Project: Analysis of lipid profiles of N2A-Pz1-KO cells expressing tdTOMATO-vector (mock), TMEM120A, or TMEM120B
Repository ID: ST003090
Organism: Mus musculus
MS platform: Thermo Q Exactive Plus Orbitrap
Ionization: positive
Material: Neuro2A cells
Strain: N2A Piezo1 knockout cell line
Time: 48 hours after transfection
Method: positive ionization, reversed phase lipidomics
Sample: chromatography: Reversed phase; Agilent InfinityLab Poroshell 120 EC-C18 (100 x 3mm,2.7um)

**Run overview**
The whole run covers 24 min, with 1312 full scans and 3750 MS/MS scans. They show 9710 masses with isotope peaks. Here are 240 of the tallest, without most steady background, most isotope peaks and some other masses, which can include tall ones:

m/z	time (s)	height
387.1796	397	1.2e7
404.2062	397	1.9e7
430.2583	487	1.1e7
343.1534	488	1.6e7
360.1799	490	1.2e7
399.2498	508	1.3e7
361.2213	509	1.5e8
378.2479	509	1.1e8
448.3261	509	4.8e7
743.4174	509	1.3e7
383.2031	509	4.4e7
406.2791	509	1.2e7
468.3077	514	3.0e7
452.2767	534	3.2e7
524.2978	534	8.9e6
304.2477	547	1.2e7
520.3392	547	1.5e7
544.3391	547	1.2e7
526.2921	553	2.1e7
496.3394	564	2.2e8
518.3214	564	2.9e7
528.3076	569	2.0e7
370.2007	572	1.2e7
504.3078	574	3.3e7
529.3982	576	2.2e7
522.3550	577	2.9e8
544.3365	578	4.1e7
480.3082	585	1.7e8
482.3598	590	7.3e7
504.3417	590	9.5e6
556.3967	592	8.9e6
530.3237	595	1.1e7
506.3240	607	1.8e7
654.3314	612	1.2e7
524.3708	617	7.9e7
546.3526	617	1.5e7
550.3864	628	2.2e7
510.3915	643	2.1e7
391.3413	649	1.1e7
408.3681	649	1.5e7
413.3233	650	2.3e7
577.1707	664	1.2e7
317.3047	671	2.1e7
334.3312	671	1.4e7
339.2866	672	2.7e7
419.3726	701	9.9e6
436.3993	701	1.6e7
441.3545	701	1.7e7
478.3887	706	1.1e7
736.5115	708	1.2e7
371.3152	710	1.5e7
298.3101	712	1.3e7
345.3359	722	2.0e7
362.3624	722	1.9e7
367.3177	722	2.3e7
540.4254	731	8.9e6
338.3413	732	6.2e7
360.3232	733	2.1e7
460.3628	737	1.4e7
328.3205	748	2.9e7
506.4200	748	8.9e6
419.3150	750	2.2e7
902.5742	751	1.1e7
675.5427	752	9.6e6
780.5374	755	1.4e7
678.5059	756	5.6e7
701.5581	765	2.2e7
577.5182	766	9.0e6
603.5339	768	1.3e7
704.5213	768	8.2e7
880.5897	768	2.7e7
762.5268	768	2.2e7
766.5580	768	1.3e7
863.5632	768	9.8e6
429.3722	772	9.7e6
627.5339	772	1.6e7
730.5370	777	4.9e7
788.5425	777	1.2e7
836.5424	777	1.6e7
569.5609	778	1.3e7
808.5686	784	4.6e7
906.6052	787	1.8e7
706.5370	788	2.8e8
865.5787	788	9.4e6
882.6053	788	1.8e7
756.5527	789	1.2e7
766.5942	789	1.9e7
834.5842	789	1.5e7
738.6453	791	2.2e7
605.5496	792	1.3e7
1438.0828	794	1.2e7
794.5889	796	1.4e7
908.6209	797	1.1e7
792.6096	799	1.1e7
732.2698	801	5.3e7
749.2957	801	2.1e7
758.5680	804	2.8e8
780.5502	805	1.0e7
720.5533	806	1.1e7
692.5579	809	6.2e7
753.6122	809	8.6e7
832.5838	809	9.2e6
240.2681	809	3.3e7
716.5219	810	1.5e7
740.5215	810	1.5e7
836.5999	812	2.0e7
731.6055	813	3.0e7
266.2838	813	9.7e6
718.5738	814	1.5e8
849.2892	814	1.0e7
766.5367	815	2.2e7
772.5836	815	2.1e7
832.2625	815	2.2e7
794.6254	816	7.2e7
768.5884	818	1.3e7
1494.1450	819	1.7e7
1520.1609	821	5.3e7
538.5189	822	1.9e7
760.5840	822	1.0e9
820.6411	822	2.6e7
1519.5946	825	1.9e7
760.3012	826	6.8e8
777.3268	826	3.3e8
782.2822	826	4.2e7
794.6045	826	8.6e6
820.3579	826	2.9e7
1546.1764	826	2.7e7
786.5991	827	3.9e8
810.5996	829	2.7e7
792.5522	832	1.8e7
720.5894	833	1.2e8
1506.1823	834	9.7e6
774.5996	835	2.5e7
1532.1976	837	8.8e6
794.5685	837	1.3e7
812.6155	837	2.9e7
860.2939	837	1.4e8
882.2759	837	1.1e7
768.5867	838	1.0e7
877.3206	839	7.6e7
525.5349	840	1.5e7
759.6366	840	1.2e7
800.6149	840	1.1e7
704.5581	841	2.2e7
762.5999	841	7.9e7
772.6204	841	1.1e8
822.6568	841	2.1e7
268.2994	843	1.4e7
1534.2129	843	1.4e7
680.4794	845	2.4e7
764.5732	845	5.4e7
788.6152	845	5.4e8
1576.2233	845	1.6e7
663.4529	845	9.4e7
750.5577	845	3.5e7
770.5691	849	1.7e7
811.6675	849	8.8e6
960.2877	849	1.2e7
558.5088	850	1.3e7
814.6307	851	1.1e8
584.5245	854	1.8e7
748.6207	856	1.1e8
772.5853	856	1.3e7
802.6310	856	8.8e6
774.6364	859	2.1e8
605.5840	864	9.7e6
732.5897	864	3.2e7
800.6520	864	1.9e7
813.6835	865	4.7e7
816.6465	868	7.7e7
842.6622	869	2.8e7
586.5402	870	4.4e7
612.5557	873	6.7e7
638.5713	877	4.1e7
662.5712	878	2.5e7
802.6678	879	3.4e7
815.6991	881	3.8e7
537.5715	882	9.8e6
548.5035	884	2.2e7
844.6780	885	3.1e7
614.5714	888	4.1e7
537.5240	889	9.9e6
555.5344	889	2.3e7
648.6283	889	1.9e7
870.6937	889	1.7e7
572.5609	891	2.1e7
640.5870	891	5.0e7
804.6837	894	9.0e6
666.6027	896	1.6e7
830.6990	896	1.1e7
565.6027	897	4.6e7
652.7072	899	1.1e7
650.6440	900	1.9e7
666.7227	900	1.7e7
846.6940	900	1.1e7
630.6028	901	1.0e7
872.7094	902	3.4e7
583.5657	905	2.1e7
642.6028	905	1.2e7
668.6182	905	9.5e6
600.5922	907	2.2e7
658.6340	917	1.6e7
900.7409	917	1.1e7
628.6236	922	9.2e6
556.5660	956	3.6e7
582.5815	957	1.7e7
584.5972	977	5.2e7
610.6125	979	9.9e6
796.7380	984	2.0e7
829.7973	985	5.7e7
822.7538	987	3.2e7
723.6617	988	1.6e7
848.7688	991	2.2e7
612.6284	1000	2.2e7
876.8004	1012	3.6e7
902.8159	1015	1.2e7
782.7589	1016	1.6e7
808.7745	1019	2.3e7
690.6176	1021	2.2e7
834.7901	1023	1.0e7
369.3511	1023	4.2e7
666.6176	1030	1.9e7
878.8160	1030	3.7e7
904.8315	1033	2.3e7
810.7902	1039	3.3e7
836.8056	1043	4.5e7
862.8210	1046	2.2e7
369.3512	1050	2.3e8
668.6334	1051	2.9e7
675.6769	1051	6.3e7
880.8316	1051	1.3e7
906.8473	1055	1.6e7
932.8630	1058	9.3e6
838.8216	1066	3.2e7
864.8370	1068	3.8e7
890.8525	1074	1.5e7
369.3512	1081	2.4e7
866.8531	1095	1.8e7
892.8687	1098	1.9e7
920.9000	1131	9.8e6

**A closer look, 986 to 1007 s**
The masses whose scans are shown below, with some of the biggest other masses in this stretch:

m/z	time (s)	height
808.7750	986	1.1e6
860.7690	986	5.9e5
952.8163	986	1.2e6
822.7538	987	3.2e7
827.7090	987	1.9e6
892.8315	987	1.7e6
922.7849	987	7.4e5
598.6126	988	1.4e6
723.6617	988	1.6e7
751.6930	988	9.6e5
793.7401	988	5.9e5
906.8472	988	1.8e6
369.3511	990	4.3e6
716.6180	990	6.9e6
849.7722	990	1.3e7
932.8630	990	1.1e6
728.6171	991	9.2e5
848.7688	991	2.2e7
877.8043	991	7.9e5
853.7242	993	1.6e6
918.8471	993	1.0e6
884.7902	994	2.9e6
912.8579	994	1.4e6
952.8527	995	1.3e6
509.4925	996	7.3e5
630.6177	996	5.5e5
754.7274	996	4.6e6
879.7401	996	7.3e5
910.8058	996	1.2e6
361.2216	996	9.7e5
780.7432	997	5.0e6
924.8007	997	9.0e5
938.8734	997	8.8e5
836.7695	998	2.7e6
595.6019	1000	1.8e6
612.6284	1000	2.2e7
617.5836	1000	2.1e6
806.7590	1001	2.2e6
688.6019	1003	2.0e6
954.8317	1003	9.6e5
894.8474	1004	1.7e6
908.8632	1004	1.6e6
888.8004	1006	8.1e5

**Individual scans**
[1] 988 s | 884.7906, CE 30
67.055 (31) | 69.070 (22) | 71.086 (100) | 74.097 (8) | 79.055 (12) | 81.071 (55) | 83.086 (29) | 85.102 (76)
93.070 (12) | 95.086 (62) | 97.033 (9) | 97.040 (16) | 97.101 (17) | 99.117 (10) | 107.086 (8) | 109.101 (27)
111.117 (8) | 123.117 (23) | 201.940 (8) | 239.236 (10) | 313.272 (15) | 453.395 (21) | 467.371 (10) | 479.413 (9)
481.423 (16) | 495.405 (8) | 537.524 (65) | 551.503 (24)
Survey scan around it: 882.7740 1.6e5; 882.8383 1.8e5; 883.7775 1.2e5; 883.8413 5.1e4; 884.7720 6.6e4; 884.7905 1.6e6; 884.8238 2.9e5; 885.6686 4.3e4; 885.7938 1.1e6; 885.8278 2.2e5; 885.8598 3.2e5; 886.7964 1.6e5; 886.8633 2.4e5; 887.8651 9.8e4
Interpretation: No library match. No confident formula. Small ions: 123.117 C9H15+, 111.117 C8H15+, 109.101 C8H13+, 107.086 C8H11+, 99.117 C7H15+, 97.101 C7H13+, 97.040 C4H5N2O+, 95.086 C7H11+, 93.070 C7H9+, 85.102 C6H13+, 83.086 C6H11+, 81.071 C6H9+, 79.055 C6H7+, 74.097 C4H12N+, 69.070 C5H9+.

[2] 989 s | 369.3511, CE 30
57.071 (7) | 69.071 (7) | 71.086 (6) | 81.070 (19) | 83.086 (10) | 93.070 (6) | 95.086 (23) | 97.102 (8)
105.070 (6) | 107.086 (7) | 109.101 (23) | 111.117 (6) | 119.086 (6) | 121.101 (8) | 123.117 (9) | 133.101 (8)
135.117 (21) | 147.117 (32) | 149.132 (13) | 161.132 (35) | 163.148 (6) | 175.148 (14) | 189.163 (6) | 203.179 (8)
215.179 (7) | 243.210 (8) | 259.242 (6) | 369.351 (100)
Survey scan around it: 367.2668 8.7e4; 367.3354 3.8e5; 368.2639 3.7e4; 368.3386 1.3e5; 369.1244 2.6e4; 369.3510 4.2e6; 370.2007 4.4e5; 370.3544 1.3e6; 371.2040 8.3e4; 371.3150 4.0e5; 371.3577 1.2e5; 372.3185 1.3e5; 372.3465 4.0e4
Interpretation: [M+H-2H2O]+ of C27H48O2; a weak lead is 5-beta-cholestan-3-beta,6-beta-diol, CC(C)CCCC(C)C1CCC2C3CC(O)C4CC(O)CCC4(C)C3CCC12C or something close to it. Class: Steroids and steroid derivatives.
Assigned peaks: 57.071: C4H9+; 69.071: C5H9+; 71.086: C5H11+; 81.070: C6H9+; 83.086: C6H11+; 93.070: C7H9+; 95.086: C7H11+; 97.102: C7H13+; 105.070: C8H9+; 107.086: C8H11+; 109.101: C8H13+; 111.117: C8H15+; 119.086: C9H11+; 121.101: C9H13+; 123.117: C9H15+; 133.101: C10H13+; 135.117: C10H15+; 147.117: C11H15+; 149.132: C11H17+; 161.132: C12H17+; 163.148: C12H19+; 175.148: C13H19+; 203.179: C15H23+; 215.179: C16H23+; 259.242: C19H31+; 369.351: precursor

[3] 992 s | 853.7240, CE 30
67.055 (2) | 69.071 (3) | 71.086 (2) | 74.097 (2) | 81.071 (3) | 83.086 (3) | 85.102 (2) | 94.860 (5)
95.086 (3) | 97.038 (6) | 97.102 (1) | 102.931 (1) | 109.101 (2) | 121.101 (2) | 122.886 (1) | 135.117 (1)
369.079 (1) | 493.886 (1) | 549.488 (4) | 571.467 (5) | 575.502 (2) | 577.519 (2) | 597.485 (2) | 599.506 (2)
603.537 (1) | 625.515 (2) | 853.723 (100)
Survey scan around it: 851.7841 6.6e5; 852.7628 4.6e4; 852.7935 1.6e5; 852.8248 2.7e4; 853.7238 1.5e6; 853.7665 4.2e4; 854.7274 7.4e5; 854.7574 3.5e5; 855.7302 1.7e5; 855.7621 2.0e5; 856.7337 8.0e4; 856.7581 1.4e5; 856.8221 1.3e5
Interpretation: Composition C53H98NaO6+; not identified further. Class: Glycerolipids. Another ion of the same compound would help confirm this.
Assigned peaks: 67.055: C5H7+; 69.071: C5H9+; 71.086: C5H11+; 81.071: C6H9+; 83.086: C6H11+; 85.102: C6H13+; 95.086: C7H11+; 97.102: C7H13+; 109.101: C8H13+; 121.101: C9H13+; 135.117: C10H15+; 575.502: C35H68NaO4+; 597.485: C37H66NaO4+; 599.506: C39H67O4+; 603.537: C39H71O4+; 853.723: precursor

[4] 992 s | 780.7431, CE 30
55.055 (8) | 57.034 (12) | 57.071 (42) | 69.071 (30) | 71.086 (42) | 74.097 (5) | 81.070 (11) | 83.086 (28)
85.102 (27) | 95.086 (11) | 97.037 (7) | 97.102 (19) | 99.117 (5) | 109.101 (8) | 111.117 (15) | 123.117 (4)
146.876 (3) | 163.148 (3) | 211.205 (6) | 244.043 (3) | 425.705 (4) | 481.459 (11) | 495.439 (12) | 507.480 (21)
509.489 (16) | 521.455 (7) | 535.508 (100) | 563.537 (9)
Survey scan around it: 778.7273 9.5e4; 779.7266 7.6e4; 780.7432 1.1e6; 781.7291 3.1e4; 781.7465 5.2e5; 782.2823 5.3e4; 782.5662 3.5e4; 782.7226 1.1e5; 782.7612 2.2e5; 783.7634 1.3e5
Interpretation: C49H98NO5+; most likely C49H94O5 as [M+NH4]+. No structure assigned. Class: Glycerolipids.
Assigned peaks: 55.055: C4H7+; 57.034: C3H5O+; 57.071: C4H9+; 69.071: C5H9+; 71.086: C5H11+; 81.070: C6H9+; 83.086: C6H11+; 85.102: C6H13+; 95.086: C7H11+; 97.102: C7H13+; 99.117: C7H15+; 109.101: C8H13+; 111.117: C8H15+; 123.117: C9H15+; 507.480: C33H63O3+; 535.508: C35H67O3+

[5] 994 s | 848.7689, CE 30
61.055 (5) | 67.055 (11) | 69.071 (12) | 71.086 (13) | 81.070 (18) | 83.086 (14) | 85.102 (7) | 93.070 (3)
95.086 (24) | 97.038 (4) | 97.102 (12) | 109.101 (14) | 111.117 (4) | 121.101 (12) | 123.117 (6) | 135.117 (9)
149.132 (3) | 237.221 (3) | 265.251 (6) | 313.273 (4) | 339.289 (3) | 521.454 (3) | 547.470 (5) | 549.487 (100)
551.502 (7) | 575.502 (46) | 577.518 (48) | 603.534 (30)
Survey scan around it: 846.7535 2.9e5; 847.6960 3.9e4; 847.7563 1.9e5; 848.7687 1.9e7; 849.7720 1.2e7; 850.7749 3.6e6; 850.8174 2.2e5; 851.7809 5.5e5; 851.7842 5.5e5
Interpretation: triacylglycerol; TG 50:2; C53H98O6; [M+NH4]+.
Assigned peaks: 67.055: C5H7+; 69.071: C5H9+; 71.086: C5H11+; 81.070: C6H9+; 83.086: C6H11+; 85.102: C6H13+; 95.086: C7H11+; 97.102: C7H13+; 109.101: C8H13+; 111.117: C8H15+; 121.101: C9H13+; 123.117: C9H15+; 135.117: C10H15+

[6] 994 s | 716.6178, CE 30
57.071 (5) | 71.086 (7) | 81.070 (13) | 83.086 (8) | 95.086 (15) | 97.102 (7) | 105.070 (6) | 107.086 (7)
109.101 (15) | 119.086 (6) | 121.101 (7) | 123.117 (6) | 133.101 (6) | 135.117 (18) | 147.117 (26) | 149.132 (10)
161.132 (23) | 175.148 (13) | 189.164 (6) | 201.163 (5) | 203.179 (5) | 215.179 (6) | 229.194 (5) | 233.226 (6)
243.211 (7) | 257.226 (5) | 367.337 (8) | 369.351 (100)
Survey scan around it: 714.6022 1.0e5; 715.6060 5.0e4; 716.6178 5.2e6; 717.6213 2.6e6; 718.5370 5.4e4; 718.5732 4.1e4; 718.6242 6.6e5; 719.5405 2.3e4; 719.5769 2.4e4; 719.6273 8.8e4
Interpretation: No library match. No confident formula. Small ions: 149.132 C11H17+, 135.117 C10H15+, 123.117 C9H15+, 121.101 C9H13+, 119.086 C9H11+, 109.101 C8H13+, 107.086 C8H11+, 105.070 C8H9+, 97.102 C7H13+, 95.086 C7H11+, 83.086 C6H11+, 81.070 C6H9+.

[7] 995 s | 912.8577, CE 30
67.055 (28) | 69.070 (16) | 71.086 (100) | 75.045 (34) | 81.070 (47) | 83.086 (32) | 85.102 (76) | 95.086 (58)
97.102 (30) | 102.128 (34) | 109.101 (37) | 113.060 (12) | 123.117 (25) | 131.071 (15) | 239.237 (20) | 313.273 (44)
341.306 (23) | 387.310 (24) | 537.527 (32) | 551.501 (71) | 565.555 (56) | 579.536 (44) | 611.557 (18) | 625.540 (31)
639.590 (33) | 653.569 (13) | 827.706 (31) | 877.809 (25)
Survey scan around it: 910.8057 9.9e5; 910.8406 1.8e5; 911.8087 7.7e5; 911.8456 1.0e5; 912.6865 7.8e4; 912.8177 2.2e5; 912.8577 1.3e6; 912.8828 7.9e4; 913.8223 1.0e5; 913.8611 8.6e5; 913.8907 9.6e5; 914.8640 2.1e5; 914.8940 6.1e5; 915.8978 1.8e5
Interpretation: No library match. No confident formula. Small ions: 131.071 C6H11O3+, 123.117 C9H15+, 113.060 C6H9O2+, 109.101 C8H13+, 102.128 C6H16N+, 97.102 C7H13+, 95.086 C7H11+, 85.102 C6H13+, 83.086 C6H11+, 81.070 C6H9+, 71.086 C5H11+, 69.070 C5H9+.

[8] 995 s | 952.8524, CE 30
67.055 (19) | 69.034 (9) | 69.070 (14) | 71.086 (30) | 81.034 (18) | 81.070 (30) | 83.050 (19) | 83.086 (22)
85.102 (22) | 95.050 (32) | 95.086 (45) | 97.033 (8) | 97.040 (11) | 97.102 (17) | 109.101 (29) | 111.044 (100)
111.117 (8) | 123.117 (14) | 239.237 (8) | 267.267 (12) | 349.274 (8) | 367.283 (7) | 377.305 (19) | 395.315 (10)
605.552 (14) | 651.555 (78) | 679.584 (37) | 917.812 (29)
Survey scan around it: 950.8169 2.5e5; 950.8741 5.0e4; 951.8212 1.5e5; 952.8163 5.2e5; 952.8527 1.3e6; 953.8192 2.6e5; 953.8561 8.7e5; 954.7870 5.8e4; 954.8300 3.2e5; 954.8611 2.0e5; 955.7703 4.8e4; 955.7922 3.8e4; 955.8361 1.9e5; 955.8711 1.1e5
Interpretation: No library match. No confident formula. Small ions: 123.117 C9H15+, 111.117 C8H15+, 111.044 C6H7O2+, 109.101 C8H13+, 97.102 C7H13+, 97.040 C4H5N2O+, 95.086 C7H11+, 95.050 C6H7O+, 85.102 C6H13+, 83.086 C6H11+, 83.050 C5H7O+, 81.070 C6H9+, 81.034 C5H5O+, 71.086 C5H11+, 69.070 C5H9+, 69.034 C4H5O+.

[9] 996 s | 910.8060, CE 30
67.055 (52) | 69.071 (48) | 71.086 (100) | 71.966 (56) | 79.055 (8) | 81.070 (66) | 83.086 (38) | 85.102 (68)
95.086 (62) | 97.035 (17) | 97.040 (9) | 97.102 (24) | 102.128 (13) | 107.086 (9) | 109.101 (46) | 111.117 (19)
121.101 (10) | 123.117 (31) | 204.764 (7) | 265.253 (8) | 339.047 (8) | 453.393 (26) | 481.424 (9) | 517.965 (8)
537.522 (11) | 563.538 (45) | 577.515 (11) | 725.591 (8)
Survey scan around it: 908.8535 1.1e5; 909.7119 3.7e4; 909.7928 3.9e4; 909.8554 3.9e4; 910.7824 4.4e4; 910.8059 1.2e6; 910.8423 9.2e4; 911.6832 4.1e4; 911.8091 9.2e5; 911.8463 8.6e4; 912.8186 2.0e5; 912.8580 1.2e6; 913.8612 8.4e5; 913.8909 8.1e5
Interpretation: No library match. No confident formula. Small ions: 123.117 C9H15+, 121.101 C9H13+, 111.117 C8H15+, 109.101 C8H13+, 107.086 C8H11+, 102.128 C6H16N+, 97.102 C7H13+, 97.040 C4H5N2O+, 95.086 C7H11+, 85.102 C6H13+, 83.086 C6H11+, 81.070 C6H9+.

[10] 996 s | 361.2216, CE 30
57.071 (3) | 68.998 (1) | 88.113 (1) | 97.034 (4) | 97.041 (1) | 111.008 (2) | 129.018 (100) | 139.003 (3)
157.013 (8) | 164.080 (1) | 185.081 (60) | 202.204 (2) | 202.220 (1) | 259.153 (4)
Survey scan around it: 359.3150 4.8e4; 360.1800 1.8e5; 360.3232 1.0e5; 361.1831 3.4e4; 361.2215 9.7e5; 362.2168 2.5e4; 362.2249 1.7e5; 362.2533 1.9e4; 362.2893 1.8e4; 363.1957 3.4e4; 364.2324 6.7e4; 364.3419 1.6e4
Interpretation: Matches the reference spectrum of Tributyl citrate. Formula C18H32O7, ion [M+H]+, structure O=C(CC(O)(CC(=O)OCCCC)C(=O)OCCCC)OCCCC. (Organic acids and derivatives / Carboxylic acids and derivatives).
Assigned peaks: 57.071: C4H9+; 68.998: C3HO2+; 111.008: C5H3O3+; 129.018: C5H5O4+; 157.013: C6H5O5+; 185.081: C9H13O4+

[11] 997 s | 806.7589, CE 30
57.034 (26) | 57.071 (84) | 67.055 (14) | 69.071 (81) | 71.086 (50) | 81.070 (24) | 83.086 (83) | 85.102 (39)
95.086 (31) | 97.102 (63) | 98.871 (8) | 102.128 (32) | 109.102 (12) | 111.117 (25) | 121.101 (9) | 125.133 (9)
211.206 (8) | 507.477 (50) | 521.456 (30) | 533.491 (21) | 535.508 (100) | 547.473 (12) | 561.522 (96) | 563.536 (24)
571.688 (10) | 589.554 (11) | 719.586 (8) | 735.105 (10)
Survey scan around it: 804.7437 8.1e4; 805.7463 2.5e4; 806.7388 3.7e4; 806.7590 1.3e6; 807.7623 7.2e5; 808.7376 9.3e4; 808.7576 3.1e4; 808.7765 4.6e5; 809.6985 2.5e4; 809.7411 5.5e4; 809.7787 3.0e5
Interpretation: Composition C51H100NO5+; not identified further. Class: Glycerolipids.
Assigned peaks: 57.034: C3H5O+; 57.071: C4H9+; 67.055: C5H7+; 69.071: C5H9+; 71.086: C5H11+; 81.070: C6H9+; 83.086: C6H11+; 85.102: C6H13+; 95.086: C7H11+; 97.102: C7H13+; 109.102: C8H13+; 111.117: C8H15+; 121.101: C9H13+; 125.133: C9H17+; 211.206: C14H27O+; 507.477: C33H63O3+; 521.456: C33H61O4+

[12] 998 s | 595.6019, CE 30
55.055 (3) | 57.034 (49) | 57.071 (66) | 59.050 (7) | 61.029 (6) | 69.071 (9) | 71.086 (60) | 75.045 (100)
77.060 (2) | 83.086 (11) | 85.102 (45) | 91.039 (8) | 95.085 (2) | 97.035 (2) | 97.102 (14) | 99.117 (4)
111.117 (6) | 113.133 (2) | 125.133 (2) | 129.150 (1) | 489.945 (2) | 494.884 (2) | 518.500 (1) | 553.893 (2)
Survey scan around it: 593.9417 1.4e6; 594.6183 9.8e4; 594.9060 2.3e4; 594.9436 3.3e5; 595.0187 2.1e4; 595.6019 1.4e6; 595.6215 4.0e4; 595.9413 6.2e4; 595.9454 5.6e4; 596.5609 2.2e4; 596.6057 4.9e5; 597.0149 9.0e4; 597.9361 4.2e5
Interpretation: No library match. No confident formula. Small ions: 111.117 C8H15+, 97.102 C7H13+, 91.039 C3H7O3+, 85.102 C6H13+, 83.086 C6H11+, 75.045 C3H7O2+, 71.086 C5H11+.

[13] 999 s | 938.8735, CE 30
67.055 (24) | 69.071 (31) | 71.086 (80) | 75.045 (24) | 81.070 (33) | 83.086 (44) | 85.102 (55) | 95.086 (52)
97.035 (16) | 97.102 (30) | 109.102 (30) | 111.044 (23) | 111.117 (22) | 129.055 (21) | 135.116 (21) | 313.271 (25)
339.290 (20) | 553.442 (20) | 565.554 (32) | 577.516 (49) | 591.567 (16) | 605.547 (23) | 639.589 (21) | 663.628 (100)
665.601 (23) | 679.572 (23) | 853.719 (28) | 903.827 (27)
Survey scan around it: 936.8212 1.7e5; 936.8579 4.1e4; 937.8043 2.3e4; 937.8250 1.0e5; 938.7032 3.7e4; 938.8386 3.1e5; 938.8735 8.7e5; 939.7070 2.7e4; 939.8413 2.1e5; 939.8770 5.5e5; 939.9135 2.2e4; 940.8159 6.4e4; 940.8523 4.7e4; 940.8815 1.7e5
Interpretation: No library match. No confident formula. Small ions: 129.055 C6H9O3+, 111.117 C8H15+, 111.044 C6H7O2+, 109.102 C8H13+, 97.102 C7H13+, 95.086 C7H11+, 85.102 C6H13+, 83.086 C6H11+, 81.070 C6H9+, 75.045 C3H7O2+, 71.086 C5H11+.

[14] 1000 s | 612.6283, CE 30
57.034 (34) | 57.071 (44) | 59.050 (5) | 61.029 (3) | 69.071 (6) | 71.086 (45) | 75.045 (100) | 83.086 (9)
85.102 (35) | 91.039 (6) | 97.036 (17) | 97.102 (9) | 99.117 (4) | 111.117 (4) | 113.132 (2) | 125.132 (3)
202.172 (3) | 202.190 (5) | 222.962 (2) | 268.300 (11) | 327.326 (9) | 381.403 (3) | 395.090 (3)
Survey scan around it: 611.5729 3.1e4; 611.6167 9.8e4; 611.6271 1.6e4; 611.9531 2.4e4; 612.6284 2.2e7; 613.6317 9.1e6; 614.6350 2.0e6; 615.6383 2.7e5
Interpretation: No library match. No confident formula. Small ions: 97.102 C7H13+, 91.039 C3H7O3+, 85.102 C6H13+, 83.086 C6H11+, 75.045 C3H7O2+.

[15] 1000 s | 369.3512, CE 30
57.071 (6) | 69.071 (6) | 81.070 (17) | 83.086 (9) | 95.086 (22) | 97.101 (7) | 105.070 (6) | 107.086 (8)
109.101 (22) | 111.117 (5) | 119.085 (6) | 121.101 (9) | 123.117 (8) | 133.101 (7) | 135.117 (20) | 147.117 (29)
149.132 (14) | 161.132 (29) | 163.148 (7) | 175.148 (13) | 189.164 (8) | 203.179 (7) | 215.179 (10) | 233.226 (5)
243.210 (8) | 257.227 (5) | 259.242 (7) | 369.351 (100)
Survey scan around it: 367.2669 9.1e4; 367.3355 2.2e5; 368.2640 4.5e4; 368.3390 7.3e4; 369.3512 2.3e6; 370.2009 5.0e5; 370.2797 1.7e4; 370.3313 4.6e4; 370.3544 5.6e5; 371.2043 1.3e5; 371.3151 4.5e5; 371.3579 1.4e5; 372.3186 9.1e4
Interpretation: Composition C27H45+; not identified further. Class: Steroids and steroid derivatives. Possibly formed in the source.
Assigned peaks: 57.071: C4H9+; 69.071: C5H9+; 81.070: C6H9+; 83.086: C6H11+; 95.086: C7H11+; 97.101: C7H13+; 105.070: C8H9+; 107.086: C8H11+; 109.101: C8H13+; 111.117: C8H15+; 119.085: C9H11+; 121.101: C9H13+; 123.117: C9H15+; 133.101: C10H13+; 135.117: C10H15+; 147.117: C11H15+; 149.132: C11H17+; 161.132: C12H17+; 163.148: C12H19+; 175.148: C13H19+; 189.164: C14H21+; 203.179: C15H23+; 233.226: C17H29+; 257.227: C19H29+; 259.242: C19H31+; 369.351: precursor

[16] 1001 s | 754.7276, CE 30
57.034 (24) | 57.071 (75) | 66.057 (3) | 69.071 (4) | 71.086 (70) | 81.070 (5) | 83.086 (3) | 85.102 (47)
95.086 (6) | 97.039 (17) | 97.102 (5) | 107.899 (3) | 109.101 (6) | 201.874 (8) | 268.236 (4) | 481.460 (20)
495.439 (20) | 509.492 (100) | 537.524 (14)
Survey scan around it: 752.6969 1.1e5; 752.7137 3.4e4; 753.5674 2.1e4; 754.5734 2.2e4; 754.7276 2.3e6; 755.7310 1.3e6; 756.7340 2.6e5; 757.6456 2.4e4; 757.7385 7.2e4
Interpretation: Composition C47H96NO5+; not identified further. Class: Glycerolipids.
Assigned peaks: 57.034: C3H5O+; 57.071: C4H9+; 69.071: C5H9+; 71.086: C5H11+; 81.070: C6H9+; 85.102: C6H13+; 95.086: C7H11+; 97.102: C7H13+; 109.101: C8H13+

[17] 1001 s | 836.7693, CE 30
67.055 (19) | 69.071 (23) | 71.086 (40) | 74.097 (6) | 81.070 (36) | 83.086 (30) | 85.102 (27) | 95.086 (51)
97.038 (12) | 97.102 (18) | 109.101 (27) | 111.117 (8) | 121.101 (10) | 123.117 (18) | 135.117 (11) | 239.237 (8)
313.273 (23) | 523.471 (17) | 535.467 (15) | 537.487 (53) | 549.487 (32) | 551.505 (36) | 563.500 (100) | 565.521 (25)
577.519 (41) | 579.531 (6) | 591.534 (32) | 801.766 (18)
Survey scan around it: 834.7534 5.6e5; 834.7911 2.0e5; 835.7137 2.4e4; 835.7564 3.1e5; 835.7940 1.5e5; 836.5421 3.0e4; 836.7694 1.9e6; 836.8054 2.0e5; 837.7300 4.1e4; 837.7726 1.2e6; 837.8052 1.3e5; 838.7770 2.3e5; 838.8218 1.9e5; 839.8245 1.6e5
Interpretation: Lipid: TG 49:1 (C52H98O6, [M+NH4]+).
Assigned peaks: 67.055: C5H7+; 69.071: C5H9+; 71.086: C5H11+; 74.097: C4H12N+; 81.070: C6H9+; 83.086: C6H11+; 85.102: C6H13+; 95.086: C7H11+; 97.102: C7H13+; 109.101: C8H13+; 111.117: C8H15+; 121.101: C9H13+; 123.117: C9H15+; 135.117: C10H15+; 239.237: C16H31O+; 551.505: C35H67O4+; 565.521: C36H69O4+

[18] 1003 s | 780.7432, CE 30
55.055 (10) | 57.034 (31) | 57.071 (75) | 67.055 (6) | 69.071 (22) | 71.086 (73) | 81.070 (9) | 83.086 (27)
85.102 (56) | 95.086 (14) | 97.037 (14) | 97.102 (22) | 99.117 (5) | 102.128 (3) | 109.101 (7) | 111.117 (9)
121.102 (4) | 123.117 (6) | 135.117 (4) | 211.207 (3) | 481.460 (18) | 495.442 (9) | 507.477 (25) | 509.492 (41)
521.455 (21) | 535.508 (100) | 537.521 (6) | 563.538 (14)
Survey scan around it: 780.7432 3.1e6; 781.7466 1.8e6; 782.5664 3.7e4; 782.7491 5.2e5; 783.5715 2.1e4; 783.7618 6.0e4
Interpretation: Composition C49H98NO5+; not identified further. Class: Glycerolipids.
Assigned peaks: 55.055: C4H7+; 57.034: C3H5O+; 57.071: C4H9+; 67.055: C5H7+; 69.071: C5H9+; 71.086: C5H11+; 81.070: C6H9+; 83.086: C6H11+; 85.102: C6H13+; 95.086: C7H11+; 97.102: C7H13+; 99.117: C7H15+; 109.101: C8H13+; 111.117: C8H15+; 121.102: C9H13+; 123.117: C9H15+; 495.442: C31H59O4+

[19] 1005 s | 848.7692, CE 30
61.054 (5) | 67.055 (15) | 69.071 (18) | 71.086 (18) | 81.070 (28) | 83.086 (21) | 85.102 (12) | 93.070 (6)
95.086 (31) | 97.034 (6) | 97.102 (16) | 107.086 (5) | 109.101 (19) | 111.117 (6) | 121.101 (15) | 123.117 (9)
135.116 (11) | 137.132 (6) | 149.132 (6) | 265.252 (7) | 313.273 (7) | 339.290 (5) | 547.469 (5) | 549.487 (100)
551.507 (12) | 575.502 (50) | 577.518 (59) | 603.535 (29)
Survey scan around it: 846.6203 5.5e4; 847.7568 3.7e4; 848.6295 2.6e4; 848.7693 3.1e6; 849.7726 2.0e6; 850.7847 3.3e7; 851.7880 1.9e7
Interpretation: triacylglycerol; TG 50:2; C53H98O6; [M+NH4]+.
Assigned peaks: 67.055: C5H7+; 69.071: C5H9+; 71.086: C5H11+; 81.070: C6H9+; 83.086: C6H11+; 85.102: C6H13+; 93.070: C7H9+; 95.086: C7H11+; 97.102: C7H13+; 107.086: C8H11+; 109.101: C8H13+; 111.117: C8H15+; 121.101: C9H13+; 123.117: C9H15+; 135.116: C10H15+; 137.132: C10H17+; 149.132: C11H17+; 265.252: C18H33O+; 339.290: C21H39O3+; 603.535: C39H71O4+

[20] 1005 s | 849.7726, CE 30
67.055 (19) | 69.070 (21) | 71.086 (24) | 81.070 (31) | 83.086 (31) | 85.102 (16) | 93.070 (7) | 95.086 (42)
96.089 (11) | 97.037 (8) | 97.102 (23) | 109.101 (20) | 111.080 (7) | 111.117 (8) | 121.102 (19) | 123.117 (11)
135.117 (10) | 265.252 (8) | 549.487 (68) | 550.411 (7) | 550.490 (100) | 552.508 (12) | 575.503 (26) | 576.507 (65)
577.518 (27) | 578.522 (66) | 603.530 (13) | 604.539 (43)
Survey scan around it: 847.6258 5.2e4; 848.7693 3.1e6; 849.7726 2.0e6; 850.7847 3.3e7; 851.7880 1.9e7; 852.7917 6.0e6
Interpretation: Composition C53H102NO6+; not identified further. Class: Glycerolipids. What was isolated is the M+1 isotope of that ion.

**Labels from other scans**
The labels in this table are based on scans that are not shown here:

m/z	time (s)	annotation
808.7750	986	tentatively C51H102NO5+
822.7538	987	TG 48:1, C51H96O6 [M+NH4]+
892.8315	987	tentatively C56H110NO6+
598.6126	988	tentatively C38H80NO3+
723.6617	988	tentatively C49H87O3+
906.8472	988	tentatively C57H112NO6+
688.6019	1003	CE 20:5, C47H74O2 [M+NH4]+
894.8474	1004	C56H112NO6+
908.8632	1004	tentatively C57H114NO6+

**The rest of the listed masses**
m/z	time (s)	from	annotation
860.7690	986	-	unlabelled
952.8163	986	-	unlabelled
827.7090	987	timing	probably [M+Na]+ of the molecule that gives 822.7538 (TG 48:1)
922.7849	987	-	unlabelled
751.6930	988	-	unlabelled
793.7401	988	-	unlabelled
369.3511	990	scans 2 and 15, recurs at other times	tentatively 5-beta-cholestan-3-beta,6-beta-diol or an isomer, C27H48O2 [M+H-2H2O]+ (perhaps background, or a peak's tail)
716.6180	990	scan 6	unlabelled
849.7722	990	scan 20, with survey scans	probably an isotope peak of 848.7688
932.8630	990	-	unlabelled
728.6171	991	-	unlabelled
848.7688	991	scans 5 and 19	TG 50:2, C53H98O6 [M+NH4]+
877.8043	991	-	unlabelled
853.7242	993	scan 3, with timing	probably [M+Na]+ of the molecule that gives 848.7688 (TG 50:2)
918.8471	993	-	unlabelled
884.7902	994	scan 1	unlabelled
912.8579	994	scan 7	unlabelled
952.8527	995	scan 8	unlabelled
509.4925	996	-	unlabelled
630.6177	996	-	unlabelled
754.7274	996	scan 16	C47H96NO5+
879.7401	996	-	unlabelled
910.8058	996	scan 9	unlabelled
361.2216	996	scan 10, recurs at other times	putatively Tributyl citrate, C18H32O7 [M+H]+, usually a lab contaminant (perhaps background, or a peak's tail)
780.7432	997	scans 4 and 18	probably C49H94O5 [M+NH4]+
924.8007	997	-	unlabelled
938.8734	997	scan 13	unlabelled
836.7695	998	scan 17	TG 49:1, C52H98O6 [M+NH4]+
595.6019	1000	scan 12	unlabelled
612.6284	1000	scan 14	unlabelled
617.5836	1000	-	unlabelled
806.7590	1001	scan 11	C51H100NO5+
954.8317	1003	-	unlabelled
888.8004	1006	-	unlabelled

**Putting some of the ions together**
- At 987 s, 2 masses probably come from one molecule, TG 48:1 (C51H96O6): 822.7538 [M+NH4]+ and 827.7090 [M+Na]+.
- At 991 s, 2 masses probably come from one molecule, TG 50:2 (C53H98O6): 848.7688 [M+NH4]+ and 853.7242 [M+Na]+.